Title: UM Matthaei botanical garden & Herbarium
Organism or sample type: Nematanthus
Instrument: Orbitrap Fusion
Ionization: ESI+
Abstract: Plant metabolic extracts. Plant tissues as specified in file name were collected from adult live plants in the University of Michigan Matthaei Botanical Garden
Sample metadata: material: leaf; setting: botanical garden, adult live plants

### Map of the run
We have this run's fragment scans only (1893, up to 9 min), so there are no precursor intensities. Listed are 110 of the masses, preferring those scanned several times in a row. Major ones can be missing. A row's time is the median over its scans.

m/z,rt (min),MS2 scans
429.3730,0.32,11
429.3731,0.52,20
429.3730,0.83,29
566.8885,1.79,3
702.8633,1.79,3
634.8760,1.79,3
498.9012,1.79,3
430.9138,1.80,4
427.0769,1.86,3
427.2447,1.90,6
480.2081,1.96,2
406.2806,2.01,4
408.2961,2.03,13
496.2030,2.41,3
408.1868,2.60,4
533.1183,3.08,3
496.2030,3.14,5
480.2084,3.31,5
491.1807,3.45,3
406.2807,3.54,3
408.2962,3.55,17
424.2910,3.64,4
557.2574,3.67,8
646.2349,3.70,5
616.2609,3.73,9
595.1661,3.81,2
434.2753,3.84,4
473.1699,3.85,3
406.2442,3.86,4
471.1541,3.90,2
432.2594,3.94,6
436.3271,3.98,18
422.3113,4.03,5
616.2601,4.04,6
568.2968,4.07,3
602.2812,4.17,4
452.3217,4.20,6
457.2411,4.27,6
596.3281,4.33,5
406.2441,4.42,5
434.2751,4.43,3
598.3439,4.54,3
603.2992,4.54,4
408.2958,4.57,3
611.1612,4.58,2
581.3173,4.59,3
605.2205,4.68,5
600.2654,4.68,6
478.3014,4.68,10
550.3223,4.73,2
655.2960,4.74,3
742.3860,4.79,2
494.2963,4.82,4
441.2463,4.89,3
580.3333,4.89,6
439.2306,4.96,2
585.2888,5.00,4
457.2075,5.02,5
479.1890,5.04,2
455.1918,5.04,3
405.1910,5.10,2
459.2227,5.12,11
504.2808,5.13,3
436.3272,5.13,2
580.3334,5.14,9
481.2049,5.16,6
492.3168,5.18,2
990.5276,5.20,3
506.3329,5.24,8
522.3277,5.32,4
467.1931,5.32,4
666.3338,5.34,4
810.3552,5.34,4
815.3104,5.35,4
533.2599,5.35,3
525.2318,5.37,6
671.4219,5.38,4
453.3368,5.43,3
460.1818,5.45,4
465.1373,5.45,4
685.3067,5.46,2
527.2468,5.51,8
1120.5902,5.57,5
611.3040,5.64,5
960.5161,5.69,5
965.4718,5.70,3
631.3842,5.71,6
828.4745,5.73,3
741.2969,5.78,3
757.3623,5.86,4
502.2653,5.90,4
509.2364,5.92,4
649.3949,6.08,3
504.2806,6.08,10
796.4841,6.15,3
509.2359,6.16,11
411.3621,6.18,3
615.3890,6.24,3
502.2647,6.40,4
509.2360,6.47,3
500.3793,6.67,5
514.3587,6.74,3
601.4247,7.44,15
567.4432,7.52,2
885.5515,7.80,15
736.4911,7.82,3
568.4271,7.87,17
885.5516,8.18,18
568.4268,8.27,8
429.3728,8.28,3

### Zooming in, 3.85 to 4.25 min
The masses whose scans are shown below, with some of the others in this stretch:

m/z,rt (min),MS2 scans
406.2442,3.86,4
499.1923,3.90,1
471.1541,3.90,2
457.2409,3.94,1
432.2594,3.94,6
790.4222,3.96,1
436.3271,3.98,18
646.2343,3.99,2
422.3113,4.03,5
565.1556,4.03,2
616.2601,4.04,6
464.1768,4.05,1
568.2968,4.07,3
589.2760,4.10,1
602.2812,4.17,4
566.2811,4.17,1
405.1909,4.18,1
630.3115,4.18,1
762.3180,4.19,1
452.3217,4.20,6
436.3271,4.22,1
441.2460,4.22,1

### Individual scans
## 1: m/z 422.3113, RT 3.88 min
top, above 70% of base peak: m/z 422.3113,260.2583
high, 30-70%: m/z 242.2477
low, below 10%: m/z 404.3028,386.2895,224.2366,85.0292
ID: The ion is C21H44NO7+. Confidence 0.99.
Annotated peaks:
422.3113 C21H44NO7+ precursor
386.2895 C21H40NO5+ (loss of 2 H2O)
260.2583 C15H34NO2+
242.2477 C15H32NO+
224.2366 C15H30N+
85.0292 C4H5O2+

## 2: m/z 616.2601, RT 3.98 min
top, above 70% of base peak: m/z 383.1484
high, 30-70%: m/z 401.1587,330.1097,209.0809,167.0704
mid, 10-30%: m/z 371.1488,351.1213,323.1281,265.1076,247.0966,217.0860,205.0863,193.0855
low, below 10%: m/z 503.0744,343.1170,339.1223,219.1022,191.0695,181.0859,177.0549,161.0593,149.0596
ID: The ion is C28H42NO14+. Confidence 1.00.
Annotated peaks:
330.1097 C18H18O6+•
323.1281 C20H19O4+
265.1076 C14H17O5+
247.0966 C14H15O4+
219.1022 C13H15O3+
217.0860 C13H13O3+
209.0809 C11H13O4+
205.0863 C12H13O3+
193.0855 C11H13O3+
191.0695 C11H11O3+
181.0859 C10H13O3+
177.0549 C10H9O3+
167.0704 C9H11O3+
161.0593 C10H9O2+
149.0596 C9H9O2+

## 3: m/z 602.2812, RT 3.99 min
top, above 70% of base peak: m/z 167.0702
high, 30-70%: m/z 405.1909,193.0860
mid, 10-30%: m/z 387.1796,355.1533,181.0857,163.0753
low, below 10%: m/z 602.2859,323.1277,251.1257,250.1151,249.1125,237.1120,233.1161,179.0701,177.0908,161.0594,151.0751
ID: [M+NH4]+ of C28H40O13; a weak lead is COc1cc(CC(CO)C(COC2OC(CO)C(O)C(O)C2O)Cc2cc(OC)c(O)c(OC)c2)cc(OC)c1O or something close to it. Confidence 0.51. Likely class: Lignan glycosides.
Candidates for C28H40O13 [M+NH4]+, with the chance of each:
0.23 COc1cc(CC(CO)C(COC2OC(CO)C(O)C(O)C2O)Cc2cc(OC)c(O)c(OC)c2)cc(OC)c1O
0.04 COCC(Cc1cc(OC)c(O)c(OC)c1)C(COC1OC(CO)C(O)C(O)C1O)Cc1cc(O)c(O)c(OC)c1
0.03 COc1cc(CC(CO)C(CO)Cc2cc(OC)c(OC3OC(CO)C(O)C(O)C3O)c(OC)c2)cc(OC)c1O
0.70 not listed
Annotated peaks:
602.2859 C28H44NO13+ precursor
405.1909 C22H29O7+
323.1277 C20H19O4+
249.1125 C14H17O4+
237.1120 C13H17O4+
193.0860 C11H13O3+
181.0857 C10H13O3+
179.0701 C10H11O3+
177.0908 C11H13O2+
167.0702 C9H11O3+
163.0753 C10H11O2+
161.0594 C10H9O2+
151.0751 C9H11O2+

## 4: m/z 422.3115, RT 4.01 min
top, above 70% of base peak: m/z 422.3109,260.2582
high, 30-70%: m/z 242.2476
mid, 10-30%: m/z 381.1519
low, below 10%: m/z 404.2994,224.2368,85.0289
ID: The ion is C21H44NO7+. Confidence 0.99.
Annotated peaks:
422.3109 C21H44NO7+ precursor
404.2994 C21H42NO6+ (loss of H2O)
260.2582 C15H34NO2+
242.2476 C15H32NO+
224.2368 C15H30N+
85.0289 C4H5O2+

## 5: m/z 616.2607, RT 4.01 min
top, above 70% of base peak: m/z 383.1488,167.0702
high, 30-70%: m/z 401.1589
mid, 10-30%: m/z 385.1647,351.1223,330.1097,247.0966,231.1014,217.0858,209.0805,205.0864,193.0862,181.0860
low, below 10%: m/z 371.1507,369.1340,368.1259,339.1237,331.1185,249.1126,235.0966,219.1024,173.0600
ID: Ion C28H42NO14+, likely [M+NH4]+ of C28H38O14; structure open. Confidence 0.98. Likely class: Lignan glycosides.
Annotated peaks:
331.1185 C18H19O6+
330.1097 C18H18O6+•
249.1126 C14H17O4+
247.0966 C14H15O4+
235.0966 C13H15O4+
231.1014 C14H15O3+
219.1024 C13H15O3+
217.0858 C13H13O3+
209.0805 C11H13O4+
205.0864 C12H13O3+
193.0862 C11H13O3+
181.0860 C10H13O3+
173.0600 C11H9O2+
167.0702 C9H11O3+

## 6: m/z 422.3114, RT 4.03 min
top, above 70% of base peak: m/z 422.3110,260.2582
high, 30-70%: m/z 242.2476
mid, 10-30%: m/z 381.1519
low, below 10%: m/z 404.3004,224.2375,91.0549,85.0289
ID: The ion is C21H44NO7+. Confidence 0.99.
Annotated peaks:
422.3110 C21H44NO7+ precursor
404.3004 C21H42NO6+ (loss of H2O)
260.2582 C15H34NO2+
242.2476 C15H32NO+
224.2375 C15H30N+
91.0549 C7H7+
85.0289 C4H5O2+

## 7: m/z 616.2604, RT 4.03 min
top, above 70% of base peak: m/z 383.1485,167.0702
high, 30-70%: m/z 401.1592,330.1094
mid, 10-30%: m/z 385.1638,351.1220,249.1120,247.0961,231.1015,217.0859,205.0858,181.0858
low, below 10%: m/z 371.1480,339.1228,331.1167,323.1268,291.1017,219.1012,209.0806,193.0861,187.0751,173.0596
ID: Ion C28H42NO14+, likely [M+NH4]+ of C28H38O14; structure open. Confidence 0.99.
Annotated peaks:
331.1167 C18H19O6+
330.1094 C18H18O6+•
323.1268 C20H19O4+
291.1017 C19H15O3+
249.1120 C14H17O4+
247.0961 C14H15O4+
231.1015 C14H15O3+
219.1012 C13H15O3+
217.0859 C13H13O3+
209.0806 C11H13O4+
205.0858 C12H13O3+
193.0861 C11H13O3+
187.0751 C12H11O2+
181.0858 C10H13O3+
173.0596 C11H9O2+
167.0702 C9H11O3+

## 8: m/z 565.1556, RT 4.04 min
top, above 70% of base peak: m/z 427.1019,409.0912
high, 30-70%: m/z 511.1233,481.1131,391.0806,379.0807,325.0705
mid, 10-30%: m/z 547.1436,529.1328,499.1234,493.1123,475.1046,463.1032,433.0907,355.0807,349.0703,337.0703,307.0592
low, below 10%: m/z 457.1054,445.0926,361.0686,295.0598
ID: Neutral formula C26H28O14 ([M+H]+); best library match Isoschaftoside, SMILES O=c1cc(-c2ccc(O)cc2)oc2c(C3OC(CO)C(O)C(O)C3O)c(O)c(C3OCC(O)C(O)C3O)c(O)c12. The isomer Schaftoside (O=c1cc(-c2ccc(O)cc2)oc2c(C3OCC(O)C(O)C3O)c(O)c(C3OC(CO)C(O)C(O)C3O)c(O)c12) fits about as well.
Annotated peaks:
529.1328 C26H25O12+ (loss of 2 H2O)
511.1233 C26H23O11+ (loss of 3 H2O)
499.1234 C25H23O11+
493.1123 C26H21O10+
481.1131 C25H21O10+
463.1032 C25H19O9+
445.0926 C25H17O8+
433.0907 C24H17O8+
427.1019 C22H19O9+
355.0807 C19H15O7+
337.0703 C19H13O6+
325.0705 C18H13O6+
307.0592 C18H11O5+
295.0598 C17H11O5+

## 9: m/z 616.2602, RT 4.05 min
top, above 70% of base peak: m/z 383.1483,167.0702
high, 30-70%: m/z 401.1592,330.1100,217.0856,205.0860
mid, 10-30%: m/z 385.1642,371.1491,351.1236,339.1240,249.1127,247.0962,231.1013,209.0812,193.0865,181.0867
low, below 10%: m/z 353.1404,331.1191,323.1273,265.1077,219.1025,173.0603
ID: Ion C28H42NO14+, likely [M+NH4]+ of C28H38O14; structure open. Confidence 0.98. Likely class: Lignan glycosides.
Annotated peaks:
330.1100 C18H18O6+•
323.1273 C20H19O4+
265.1077 C14H17O5+
249.1127 C14H17O4+
247.0962 C14H15O4+
231.1013 C14H15O3+
219.1025 C13H15O3+
217.0856 C13H13O3+
209.0812 C11H13O4+
205.0860 C12H13O3+
193.0865 C11H13O3+
181.0867 C10H13O3+
173.0603 C11H9O2+
167.0702 C9H11O3+

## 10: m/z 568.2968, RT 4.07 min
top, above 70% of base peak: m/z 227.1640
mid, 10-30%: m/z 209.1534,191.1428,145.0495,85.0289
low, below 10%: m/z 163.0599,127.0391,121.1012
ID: Ion C25H46NO13+, likely [M+NH4]+ of C25H42O13; structure open. Confidence 0.98.
Annotated peaks:
227.1640 C13H23O3+
209.1534 C13H21O2+
191.1428 C13H19O+
163.0599 C6H11O5+
145.0495 C6H9O4+
127.0391 C6H7O3+
121.1012 C9H13+
85.0289 C4H5O2+

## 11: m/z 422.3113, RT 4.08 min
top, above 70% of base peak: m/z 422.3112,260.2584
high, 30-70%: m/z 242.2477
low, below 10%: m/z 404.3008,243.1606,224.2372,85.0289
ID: Ion C21H44NO7+, likely [M+H]+ of C21H43NO7; structure open. Confidence 0.98.
Candidates for C21H43NO7 [M+H]+, with the chance of each:
0.06 CCCCCCCCCCCCNCC(O)COC1OC(CO)C(O)C(O)C1O
0.04 CCCCCCCCCCCCNCC(O)COC1C(O)OC(CO)C(O)C1O
0.90 not listed
Annotated peaks:
422.3112 C21H44NO7+ precursor
404.3008 C21H42NO6+ (loss of H2O)
260.2584 C15H34NO2+
242.2477 C15H32NO+
224.2372 C15H30N+
85.0289 C4H5O2+

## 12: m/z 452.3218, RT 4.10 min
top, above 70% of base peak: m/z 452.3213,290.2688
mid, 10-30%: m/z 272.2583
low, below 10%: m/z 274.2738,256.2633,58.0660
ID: Ion C22H46NO8+, likely [M+H]+ of C22H45NO8; structure open. Confidence 0.71.
Annotated peaks:
452.3213 C22H46NO8+ precursor
290.2688 C16H36NO3+
274.2738 C16H36NO2+
272.2583 C16H34NO2+
256.2633 C16H34NO+
58.0660 C3H8N+

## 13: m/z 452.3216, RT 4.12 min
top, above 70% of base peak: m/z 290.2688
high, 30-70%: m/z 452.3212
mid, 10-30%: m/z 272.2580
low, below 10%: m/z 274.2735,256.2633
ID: Ion C22H46NO8+, likely [M+H]+ of C22H45NO8; structure open. Confidence 0.70.
Annotated peaks:
452.3212 C22H46NO8+ precursor
290.2688 C16H36NO3+
274.2735 C16H36NO2+
272.2580 C16H34NO2+
256.2633 C16H34NO+

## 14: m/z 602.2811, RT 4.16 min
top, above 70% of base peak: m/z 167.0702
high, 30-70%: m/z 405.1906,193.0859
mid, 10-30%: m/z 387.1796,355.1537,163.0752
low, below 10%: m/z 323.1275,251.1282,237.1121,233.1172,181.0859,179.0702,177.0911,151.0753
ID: [M+NH4]+ of C28H40O13; a weak lead is COc1cc(CC(CO)C(COC2OC(CO)C(O)C(O)C2O)Cc2cc(OC)c(O)c(OC)c2)cc(OC)c1O or something close to it. Confidence 0.51. Likely class: Lignan glycosides.
Candidates for C28H40O13 [M+NH4]+, with the chance of each:
0.23 COc1cc(CC(CO)C(COC2OC(CO)C(O)C(O)C2O)Cc2cc(OC)c(O)c(OC)c2)cc(OC)c1O
0.04 COCC(Cc1cc(OC)c(O)c(OC)c1)C(COC1OC(CO)C(O)C(O)C1O)Cc1cc(O)c(O)c(OC)c1
0.03 COc1cc(CC(CO)C(CO)Cc2cc(OC)c(OC3OC(CO)C(O)C(O)C3O)c(OC)c2)cc(OC)c1O
0.70 not listed
Annotated peaks:
405.1906 C22H29O7+
323.1275 C20H19O4+
251.1282 C14H19O4+
237.1121 C13H17O4+
233.1172 C14H17O3+
193.0859 C11H13O3+
181.0859 C10H13O3+
179.0702 C10H11O3+
177.0911 C11H13O2+
167.0702 C9H11O3+
163.0752 C10H11O2+
151.0753 C9H11O2+

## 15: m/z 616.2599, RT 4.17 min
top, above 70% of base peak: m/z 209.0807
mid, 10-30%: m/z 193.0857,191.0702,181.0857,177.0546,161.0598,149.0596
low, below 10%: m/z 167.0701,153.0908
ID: [M+NH4]+ of C28H38O14; a weak lead is COc1cc(C=CCO)cc(OC)c1OC(CO)C(O)c1cc(OC)c(OC2OC(CO)C(O)C(O)C2O)c(OC)c1 or something close to it. Confidence 0.52. Likely class: Lignan glycosides.
Candidates for C28H38O14 [M+NH4]+, with the chance of each:
0.11 COc1cc(C=CCO)cc(OC)c1OC(CO)C(O)c1cc(OC)c(OC2OC(CO)C(O)C(O)C2O)c(OC)c1
0.09 COc1cc(C(O)C(COC2OC(CO)C(O)C(O)C2O)Oc2c(OC)cc(C=CCO)cc2OC)cc(OC)c1O
0.04 COc1cc(C(O)C(CO)Oc2c(OC)cc(C=CCOC3OC(CO)C(O)C(O)C3O)cc2OC)cc(OC)c1O
0.03 COc1cc(C(O)C(COC2C(O)OC(CO)C(O)C2O)Oc2c(OC)cc(C=CCO)cc2OC)cc(OC)c1O
0.73 not listed
Annotated peaks:
209.0807 C11H13O4+
193.0857 C11H13O3+
191.0702 C11H11O3+
181.0857 C10H13O3+
177.0546 C10H9O3+
167.0701 C9H11O3+
161.0598 C10H9O2+
153.0908 C9H13O2+
149.0596 C9H9O2+

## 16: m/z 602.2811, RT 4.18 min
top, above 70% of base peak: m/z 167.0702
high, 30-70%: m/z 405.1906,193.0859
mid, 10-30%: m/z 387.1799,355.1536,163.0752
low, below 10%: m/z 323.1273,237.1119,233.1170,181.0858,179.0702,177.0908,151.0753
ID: [M+NH4]+ of C28H40O13; a weak lead is COc1cc(CC(CO)C(COC2OC(CO)C(O)C(O)C2O)Cc2cc(OC)c(O)c(OC)c2)cc(OC)c1O or something close to it. Confidence 0.51. Likely class: Lignan glycosides.
Candidates for C28H40O13 [M+NH4]+, with the chance of each:
0.23 COc1cc(CC(CO)C(COC2OC(CO)C(O)C(O)C2O)Cc2cc(OC)c(O)c(OC)c2)cc(OC)c1O
0.04 COCC(Cc1cc(OC)c(O)c(OC)c1)C(COC1OC(CO)C(O)C(O)C1O)Cc1cc(O)c(O)c(OC)c1
0.03 COc1cc(CC(CO)C(CO)Cc2cc(OC)c(OC3OC(CO)C(O)C(O)C3O)c(OC)c2)cc(OC)c1O
0.70 not listed
Annotated peaks:
405.1906 C22H29O7+
323.1273 C20H19O4+
237.1119 C13H17O4+
233.1170 C14H17O3+
193.0859 C11H13O3+
181.0858 C10H13O3+
179.0702 C10H11O3+
177.0908 C11H13O2+
167.0702 C9H11O3+
163.0752 C10H11O2+
151.0753 C9H11O2+

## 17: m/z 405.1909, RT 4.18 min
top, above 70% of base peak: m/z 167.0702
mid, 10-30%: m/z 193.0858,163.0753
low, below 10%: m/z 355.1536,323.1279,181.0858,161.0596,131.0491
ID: The ion is C22H29O7+. Confidence 1.00.
Annotated peaks:
355.1536 C21H23O5+
323.1279 C20H19O4+
193.0858 C11H13O3+
181.0858 C10H13O3+
167.0702 C9H11O3+
163.0753 C10H11O2+
161.0596 C10H9O2+
131.0491 C9H7O+

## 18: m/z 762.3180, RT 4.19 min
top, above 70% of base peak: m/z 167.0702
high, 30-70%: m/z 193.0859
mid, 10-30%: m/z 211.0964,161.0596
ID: Ion C34H52NO18+, likely [M+NH4]+ of C34H48O18; structure open. Confidence 1.00.
Candidates for C34H48O18 [M+NH4]+, with the chance of each:
0.07 COc1cc(C=CCO)cc(OC)c1OC(COC1OC(CO)C(O)C(O)C1O)Cc1cc(OC)c(OC2OC(CO)C(O)C(O)C2O)c(OC)c1
0.03 COc1cc(C=CCOC2OC(CO)C(O)C(O)C2O)cc(OC)c1OC(CO)Cc1cc(OC)c(OC2OC(CO)C(O)C(O)C2O)c(OC)c1 (in silico)
0.90 not listed
Annotated peaks:
211.0964 C11H15O4+
193.0859 C11H13O3+
167.0702 C9H11O3+
161.0596 C10H9O2+

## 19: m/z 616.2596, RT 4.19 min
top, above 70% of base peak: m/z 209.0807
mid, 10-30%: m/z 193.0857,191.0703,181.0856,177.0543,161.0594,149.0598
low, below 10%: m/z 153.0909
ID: [M+NH4]+ of C28H38O14; a weak lead is COc1cc(C=CCO)cc(OC)c1OC(CO)C(O)c1cc(OC)c(OC2OC(CO)C(O)C(O)C2O)c(OC)c1 or something close to it. Confidence 0.52. Likely class: Lignan glycosides.
Candidates for C28H38O14 [M+NH4]+, with the chance of each:
0.11 COc1cc(C=CCO)cc(OC)c1OC(CO)C(O)c1cc(OC)c(OC2OC(CO)C(O)C(O)C2O)c(OC)c1
0.09 COc1cc(C(O)C(COC2OC(CO)C(O)C(O)C2O)Oc2c(OC)cc(C=CCO)cc2OC)cc(OC)c1O
0.04 COc1cc(C(O)C(CO)Oc2c(OC)cc(C=CCOC3OC(CO)C(O)C(O)C3O)cc2OC)cc(OC)c1O
0.03 COc1cc(C(O)C(COC2C(O)OC(CO)C(O)C2O)Oc2c(OC)cc(C=CCO)cc2OC)cc(OC)c1O
0.73 not listed
Annotated peaks:
209.0807 C11H13O4+
193.0857 C11H13O3+
191.0703 C11H11O3+
181.0856 C10H13O3+
177.0543 C10H9O3+
161.0594 C10H9O2+
153.0909 C9H13O2+
149.0598 C9H9O2+

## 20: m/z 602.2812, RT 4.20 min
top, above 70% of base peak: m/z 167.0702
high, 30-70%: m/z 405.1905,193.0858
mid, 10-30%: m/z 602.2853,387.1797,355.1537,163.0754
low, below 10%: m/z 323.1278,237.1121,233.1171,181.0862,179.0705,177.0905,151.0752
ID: [M+NH4]+ of C28H40O13; a weak lead is COc1cc(CC(CO)C(COC2OC(CO)C(O)C(O)C2O)Cc2cc(OC)c(O)c(OC)c2)cc(OC)c1O or something close to it. Confidence 0.51. Likely class: Lignan glycosides.
Candidates for C28H40O13 [M+NH4]+, with the chance of each:
0.23 COc1cc(CC(CO)C(COC2OC(CO)C(O)C(O)C2O)Cc2cc(OC)c(O)c(OC)c2)cc(OC)c1O
0.04 COCC(Cc1cc(OC)c(O)c(OC)c1)C(COC1OC(CO)C(O)C(O)C1O)Cc1cc(O)c(O)c(OC)c1
0.03 COc1cc(CC(CO)C(CO)Cc2cc(OC)c(OC3OC(CO)C(O)C(O)C3O)c(OC)c2)cc(OC)c1O
0.70 not listed
Annotated peaks:
602.2853 C28H44NO13+ precursor
405.1905 C22H29O7+
323.1278 C20H19O4+
237.1121 C13H17O4+
233.1171 C14H17O3+
193.0858 C11H13O3+
181.0862 C10H13O3+
179.0705 C10H11O3+
177.0905 C11H13O2+
167.0702 C9H11O3+
163.0754 C10H11O2+
151.0752 C9H11O2+

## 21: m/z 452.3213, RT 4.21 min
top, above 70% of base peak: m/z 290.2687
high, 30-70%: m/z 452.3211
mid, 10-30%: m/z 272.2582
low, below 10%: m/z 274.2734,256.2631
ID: Ion C22H46NO8+, likely [M+H]+ of C22H45NO8; structure open. Confidence 0.71.
Annotated peaks:
452.3211 C22H46NO8+ precursor
290.2687 C16H36NO3+
274.2734 C16H36NO2+
272.2582 C16H34NO2+
256.2631 C16H34NO+

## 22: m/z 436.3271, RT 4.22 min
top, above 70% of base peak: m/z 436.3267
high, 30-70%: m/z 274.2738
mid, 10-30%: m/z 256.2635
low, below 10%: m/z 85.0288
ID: A weak lead: HexSPB 16:0;O2, C22H45NO7, [M+H]+. Confidence 0.50.
Annotated peaks:
436.3267 C22H46NO7+ precursor
274.2738 C16H36NO2+
256.2635 C16H34NO+
85.0288 C4H5O2+

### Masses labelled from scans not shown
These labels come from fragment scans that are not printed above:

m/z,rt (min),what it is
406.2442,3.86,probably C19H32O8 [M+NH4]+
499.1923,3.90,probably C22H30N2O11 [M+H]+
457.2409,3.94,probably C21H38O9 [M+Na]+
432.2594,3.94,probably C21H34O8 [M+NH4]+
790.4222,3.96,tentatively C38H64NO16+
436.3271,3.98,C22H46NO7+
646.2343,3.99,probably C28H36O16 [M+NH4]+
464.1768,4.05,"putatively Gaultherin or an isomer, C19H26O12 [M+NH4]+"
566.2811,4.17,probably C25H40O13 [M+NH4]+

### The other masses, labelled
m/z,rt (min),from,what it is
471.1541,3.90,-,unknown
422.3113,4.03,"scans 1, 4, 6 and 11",probably C21H43NO7 [M+H]+
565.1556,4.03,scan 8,"putatively Isoschaftoside or an isomer, C26H28O14 [M+H]+"
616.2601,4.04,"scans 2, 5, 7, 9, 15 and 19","tentatively COc1cc(C=CCO)cc(OC)c1OC(CO)C(O)c1cc(OC)c(OC2OC(CO)C(O)C(O)C2O)c(OC)c1 or an isomer, C28H38O14 [M+NH4]+"
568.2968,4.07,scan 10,probably C25H42O13 [M+NH4]+
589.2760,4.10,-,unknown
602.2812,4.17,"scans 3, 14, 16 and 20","tentatively COc1cc(CC(CO)C(COC2OC(CO)C(O)C(O)C2O)Cc2cc(OC)c(O)c(OC)c2)cc(OC)c1O or an isomer, C28H40O13 [M+NH4]+"
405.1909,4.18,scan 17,C22H29O7+
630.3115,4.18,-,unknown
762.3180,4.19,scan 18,probably C34H48O18 [M+NH4]+
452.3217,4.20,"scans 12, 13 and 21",probably C22H45NO8 [M+H]+
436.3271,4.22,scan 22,"tentatively HexSPB 16:0;O2, C22H45NO7 [M+H]+"
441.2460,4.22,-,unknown